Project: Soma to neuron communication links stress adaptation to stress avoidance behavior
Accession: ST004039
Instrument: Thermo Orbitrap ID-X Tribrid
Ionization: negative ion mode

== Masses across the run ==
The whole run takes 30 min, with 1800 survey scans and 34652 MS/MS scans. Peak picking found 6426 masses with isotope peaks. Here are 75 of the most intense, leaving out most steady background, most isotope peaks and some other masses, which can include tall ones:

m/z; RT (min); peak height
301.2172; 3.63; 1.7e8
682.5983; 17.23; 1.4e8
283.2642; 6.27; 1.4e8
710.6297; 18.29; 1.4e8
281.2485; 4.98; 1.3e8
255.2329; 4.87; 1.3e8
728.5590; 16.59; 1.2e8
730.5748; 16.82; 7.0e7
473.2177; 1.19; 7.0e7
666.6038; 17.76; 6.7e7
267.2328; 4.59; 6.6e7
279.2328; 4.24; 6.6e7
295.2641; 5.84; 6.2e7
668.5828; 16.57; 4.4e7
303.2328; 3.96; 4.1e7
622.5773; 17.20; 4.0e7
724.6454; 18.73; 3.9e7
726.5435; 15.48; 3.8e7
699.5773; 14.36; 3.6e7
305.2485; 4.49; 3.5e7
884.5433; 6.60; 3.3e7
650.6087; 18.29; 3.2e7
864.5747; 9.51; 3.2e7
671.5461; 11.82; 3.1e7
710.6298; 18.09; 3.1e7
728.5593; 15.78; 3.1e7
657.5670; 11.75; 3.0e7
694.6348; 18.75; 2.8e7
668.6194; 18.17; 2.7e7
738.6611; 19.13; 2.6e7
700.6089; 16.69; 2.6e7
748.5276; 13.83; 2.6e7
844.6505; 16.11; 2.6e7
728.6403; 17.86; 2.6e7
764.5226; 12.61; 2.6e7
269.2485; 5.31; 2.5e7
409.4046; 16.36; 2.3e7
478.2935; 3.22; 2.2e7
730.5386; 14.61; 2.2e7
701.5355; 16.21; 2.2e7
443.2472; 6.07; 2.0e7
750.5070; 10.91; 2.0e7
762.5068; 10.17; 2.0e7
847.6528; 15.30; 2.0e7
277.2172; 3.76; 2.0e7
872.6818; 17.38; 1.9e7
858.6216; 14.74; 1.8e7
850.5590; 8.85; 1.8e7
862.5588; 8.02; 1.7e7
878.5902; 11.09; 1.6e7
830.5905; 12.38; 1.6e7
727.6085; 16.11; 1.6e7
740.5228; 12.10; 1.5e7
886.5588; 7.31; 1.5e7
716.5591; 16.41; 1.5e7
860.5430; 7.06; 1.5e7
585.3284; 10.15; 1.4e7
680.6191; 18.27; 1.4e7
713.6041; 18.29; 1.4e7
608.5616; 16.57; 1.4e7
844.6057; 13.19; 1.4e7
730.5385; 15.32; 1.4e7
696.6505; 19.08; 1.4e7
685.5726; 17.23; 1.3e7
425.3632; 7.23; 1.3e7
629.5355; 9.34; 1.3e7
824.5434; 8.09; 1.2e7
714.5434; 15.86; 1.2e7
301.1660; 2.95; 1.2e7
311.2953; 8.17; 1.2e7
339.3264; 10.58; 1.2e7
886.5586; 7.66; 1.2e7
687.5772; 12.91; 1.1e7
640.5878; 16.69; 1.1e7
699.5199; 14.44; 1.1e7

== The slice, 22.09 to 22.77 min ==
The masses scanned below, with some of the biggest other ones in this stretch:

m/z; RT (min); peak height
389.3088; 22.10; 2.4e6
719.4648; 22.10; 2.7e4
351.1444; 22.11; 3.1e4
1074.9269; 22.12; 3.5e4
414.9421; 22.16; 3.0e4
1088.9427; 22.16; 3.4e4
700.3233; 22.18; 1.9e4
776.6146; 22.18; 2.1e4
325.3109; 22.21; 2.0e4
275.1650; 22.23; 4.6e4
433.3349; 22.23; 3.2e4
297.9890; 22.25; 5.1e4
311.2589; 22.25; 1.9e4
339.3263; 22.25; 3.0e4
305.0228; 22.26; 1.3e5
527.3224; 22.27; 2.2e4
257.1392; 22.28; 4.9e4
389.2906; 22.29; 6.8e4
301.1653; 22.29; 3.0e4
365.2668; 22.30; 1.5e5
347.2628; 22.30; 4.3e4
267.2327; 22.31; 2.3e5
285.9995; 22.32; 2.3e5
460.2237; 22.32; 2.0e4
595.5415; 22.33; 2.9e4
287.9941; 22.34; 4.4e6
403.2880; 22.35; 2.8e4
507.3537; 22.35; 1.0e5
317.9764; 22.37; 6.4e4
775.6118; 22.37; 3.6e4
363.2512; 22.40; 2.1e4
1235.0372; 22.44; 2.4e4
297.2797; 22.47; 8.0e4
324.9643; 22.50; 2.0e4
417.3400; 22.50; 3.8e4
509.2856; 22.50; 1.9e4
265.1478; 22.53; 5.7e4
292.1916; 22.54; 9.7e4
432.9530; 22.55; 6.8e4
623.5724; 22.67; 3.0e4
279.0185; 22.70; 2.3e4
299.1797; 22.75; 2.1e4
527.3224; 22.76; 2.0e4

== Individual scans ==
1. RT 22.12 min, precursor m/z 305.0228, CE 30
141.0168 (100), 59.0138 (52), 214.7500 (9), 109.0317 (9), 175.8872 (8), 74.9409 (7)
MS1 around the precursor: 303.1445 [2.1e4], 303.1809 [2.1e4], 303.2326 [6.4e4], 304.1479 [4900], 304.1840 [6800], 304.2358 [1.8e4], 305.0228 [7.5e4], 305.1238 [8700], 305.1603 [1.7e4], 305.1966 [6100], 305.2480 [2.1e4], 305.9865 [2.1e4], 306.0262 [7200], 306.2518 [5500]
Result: Likely salt cluster ion: C8H12O8Na3-. A better scan would help confirm this.

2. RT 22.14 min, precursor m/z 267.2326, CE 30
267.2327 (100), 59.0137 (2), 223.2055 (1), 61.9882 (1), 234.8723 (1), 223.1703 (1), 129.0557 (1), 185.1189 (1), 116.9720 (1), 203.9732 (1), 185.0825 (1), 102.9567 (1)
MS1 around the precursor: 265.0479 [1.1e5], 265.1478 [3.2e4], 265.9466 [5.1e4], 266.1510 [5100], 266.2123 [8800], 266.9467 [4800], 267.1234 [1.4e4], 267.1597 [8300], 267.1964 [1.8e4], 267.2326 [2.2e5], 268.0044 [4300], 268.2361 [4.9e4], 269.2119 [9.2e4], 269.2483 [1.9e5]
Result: Peaks explained: 223.1703 C14H23O2-, 59.0137 C2H3O2-. Ion formula probably C17H31O2-.

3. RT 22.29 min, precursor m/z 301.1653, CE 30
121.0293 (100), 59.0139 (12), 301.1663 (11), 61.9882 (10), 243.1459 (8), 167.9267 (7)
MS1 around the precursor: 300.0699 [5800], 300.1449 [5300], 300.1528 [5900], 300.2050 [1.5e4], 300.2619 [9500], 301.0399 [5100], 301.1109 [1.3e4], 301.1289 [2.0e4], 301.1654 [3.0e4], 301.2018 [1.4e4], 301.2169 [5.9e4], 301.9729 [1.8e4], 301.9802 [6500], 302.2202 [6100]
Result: Composition C15H25O6-; not identified further. A better scan would help confirm this. The spectrum may be mixed.

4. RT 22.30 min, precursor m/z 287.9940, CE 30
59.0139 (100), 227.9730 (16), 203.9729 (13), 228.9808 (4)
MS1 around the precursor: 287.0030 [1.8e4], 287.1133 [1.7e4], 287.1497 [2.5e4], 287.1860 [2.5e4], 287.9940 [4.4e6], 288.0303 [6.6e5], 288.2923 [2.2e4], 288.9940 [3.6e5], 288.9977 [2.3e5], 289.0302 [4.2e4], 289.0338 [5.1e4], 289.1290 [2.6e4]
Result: Precursor loses C2H4O2 to 227.9730. Ranked ion formulas (unconfirmed): C8H8N3O5P2-, score 0.69; C6H11NO8PS-, score 0.17. The first would be C8H9N3O5P2 as [M-H]-. Assuming C8H8N3O5P2-: peaks explained: 227.9730 C6H4N3O3P2-, 59.0139 C2H3O2-.

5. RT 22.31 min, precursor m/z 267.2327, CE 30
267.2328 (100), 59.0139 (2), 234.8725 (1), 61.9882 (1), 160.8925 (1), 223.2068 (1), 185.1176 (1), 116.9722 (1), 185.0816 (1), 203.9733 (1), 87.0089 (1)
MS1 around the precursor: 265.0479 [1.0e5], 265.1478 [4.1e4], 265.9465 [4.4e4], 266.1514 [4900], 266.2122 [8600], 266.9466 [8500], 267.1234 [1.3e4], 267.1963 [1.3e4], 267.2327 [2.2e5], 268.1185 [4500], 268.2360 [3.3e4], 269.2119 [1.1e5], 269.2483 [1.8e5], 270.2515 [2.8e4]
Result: Assigned ions: 223.2068 C15H27O-, 59.0139 C2H3O2-. Ion formula probably C17H31O2-.

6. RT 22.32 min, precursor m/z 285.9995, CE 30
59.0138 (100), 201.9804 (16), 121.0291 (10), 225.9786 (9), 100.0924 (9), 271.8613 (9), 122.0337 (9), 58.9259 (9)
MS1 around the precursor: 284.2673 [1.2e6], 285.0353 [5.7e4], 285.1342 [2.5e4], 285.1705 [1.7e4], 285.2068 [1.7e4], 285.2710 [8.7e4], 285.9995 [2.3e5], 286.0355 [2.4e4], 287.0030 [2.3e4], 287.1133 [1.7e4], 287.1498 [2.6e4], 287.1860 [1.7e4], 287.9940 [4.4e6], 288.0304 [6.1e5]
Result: Ranked ion formulas (unconfirmed): C7H10Cl2N3O5-, score 0.22; C6H10ClN3O6P-, score 0.11.

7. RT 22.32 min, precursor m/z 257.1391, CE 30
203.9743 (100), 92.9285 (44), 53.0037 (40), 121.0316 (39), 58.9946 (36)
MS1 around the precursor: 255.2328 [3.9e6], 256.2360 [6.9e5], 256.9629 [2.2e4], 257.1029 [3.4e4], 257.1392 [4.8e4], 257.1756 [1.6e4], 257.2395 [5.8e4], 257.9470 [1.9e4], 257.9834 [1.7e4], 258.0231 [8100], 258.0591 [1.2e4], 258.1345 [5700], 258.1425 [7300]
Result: Ion formula probably C13H21O5-. A better scan would help confirm this. The spectrum may be mixed.

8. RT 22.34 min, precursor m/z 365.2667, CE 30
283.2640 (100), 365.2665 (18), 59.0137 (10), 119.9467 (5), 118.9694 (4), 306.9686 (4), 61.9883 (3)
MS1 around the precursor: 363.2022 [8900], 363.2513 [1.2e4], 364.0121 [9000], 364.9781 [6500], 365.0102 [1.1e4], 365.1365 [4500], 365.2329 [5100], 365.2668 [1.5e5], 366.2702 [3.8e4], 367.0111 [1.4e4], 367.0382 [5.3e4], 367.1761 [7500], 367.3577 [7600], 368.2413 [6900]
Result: Ion formula probably C20H38NaO4-. Another ion of the same compound would help confirm this.

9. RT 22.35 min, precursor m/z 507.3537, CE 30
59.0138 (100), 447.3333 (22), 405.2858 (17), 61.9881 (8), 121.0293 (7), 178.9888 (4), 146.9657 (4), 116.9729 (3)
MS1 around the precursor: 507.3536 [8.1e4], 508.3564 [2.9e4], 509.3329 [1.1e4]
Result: Precursor loses C2H4O2 to 447.3333. Ranked ion formulas (unconfirmed): C26H51O9-, score 0.71; C27H47N4O5-, score 0.13. Assuming C26H51O9-: fragment formulas: 447.3333 C24H47O7-, 405.2858 C21H41O7-, 59.0138 C2H3O2-.

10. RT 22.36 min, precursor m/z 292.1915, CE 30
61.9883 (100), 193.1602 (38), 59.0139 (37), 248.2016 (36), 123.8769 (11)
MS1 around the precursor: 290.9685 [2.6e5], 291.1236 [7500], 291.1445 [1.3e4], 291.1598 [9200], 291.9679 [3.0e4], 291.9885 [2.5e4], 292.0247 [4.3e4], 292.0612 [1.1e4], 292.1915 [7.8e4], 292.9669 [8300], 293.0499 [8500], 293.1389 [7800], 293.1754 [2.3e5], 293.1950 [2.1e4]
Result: Precursor loses CO2 to 248.2016. Ion formula probably C17H26NO3-. Another ion of the same compound would help confirm this. The spectrum may be mixed.

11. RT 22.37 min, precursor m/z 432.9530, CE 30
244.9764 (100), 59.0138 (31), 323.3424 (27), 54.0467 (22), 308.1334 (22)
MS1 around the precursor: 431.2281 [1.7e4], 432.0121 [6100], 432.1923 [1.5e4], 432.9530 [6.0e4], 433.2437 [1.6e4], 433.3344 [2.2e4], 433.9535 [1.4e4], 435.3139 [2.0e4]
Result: Likely inorganic or metal-containing ion. A better scan would help confirm this.

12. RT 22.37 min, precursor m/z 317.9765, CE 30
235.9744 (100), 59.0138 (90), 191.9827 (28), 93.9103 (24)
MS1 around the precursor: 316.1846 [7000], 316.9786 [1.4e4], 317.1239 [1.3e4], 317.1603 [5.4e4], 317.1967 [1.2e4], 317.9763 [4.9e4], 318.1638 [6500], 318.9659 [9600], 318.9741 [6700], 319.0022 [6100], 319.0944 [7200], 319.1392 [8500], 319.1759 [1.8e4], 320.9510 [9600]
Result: Likely salt cluster ion: C6H11NO8PNaK-. A better scan would help confirm this.

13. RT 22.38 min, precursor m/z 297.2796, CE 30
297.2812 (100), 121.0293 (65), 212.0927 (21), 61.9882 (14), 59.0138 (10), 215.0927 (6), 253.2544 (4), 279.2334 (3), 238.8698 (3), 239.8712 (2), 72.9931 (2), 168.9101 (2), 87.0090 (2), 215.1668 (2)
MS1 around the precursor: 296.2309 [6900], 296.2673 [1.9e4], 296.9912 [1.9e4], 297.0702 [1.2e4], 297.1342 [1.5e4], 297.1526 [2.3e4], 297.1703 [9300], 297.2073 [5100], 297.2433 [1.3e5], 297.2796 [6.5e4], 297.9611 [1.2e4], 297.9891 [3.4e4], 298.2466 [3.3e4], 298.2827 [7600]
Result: Assigned product ions: 253.2544 C17H33O-, 59.0138 C2H3O2-. Composition C19H37O2-; not identified further. The spectrum may be mixed.

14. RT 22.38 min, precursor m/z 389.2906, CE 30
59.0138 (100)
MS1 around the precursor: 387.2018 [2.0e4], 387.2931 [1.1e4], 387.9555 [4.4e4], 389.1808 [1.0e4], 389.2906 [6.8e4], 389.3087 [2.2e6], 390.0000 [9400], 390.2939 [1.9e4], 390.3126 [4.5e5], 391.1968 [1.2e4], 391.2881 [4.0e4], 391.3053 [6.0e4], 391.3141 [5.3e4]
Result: Ion formula probably C21H41O6-. A better scan would help confirm this. The spectrum may be mixed.

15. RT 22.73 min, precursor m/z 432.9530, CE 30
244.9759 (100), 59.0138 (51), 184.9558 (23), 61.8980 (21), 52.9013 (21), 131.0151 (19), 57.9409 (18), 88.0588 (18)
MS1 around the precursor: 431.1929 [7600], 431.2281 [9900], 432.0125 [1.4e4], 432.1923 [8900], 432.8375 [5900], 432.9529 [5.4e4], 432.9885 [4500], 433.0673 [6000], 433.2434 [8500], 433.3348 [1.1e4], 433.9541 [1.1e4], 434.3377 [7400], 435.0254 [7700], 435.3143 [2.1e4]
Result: Likely inorganic or metal-containing ion.

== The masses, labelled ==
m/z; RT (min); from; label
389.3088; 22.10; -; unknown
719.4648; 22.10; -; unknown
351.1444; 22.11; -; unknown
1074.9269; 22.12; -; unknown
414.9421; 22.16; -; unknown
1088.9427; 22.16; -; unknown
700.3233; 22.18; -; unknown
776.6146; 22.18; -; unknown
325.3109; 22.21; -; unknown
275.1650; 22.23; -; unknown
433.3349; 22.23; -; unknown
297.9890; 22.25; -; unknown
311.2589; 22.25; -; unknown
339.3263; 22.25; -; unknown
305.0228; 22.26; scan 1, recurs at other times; probably a salt cluster ion (perhaps background, or a peak's tail)
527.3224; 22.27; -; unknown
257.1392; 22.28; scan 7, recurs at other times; tentatively C13H21O5- (the spectrum may be mixed) (perhaps background, or a peak's tail)
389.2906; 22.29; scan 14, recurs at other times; tentatively C21H41O6- (the spectrum may be mixed) (perhaps background, or a peak's tail)
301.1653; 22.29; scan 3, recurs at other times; probably C15H25O6- (the spectrum may be mixed) (perhaps background, or a peak's tail)
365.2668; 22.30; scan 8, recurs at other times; tentatively C20H38NaO4- (perhaps background, or a peak's tail)
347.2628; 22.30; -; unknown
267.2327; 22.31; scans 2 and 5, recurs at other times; tentatively C17H31O2- (perhaps background, or a peak's tail)
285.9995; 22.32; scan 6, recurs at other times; unknown (perhaps background, or a peak's tail)
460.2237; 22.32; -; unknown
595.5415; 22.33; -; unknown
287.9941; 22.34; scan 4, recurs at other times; unknown (perhaps background, or a peak's tail)
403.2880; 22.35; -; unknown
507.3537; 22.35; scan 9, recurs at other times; unknown (perhaps background, or a peak's tail)
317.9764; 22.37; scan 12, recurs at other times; probably a salt cluster ion (perhaps background, or a peak's tail)
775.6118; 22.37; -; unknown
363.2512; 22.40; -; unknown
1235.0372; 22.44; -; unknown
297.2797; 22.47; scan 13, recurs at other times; probably C19H37O2- (the spectrum may be mixed) (perhaps background, or a peak's tail)
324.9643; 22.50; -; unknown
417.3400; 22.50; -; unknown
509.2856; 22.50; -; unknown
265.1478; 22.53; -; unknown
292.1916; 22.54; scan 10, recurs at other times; tentatively C17H26NO3- (the spectrum may be mixed) (perhaps background, or a peak's tail)
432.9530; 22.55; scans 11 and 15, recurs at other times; probably an inorganic or metal-containing ion (perhaps background, or a peak's tail)
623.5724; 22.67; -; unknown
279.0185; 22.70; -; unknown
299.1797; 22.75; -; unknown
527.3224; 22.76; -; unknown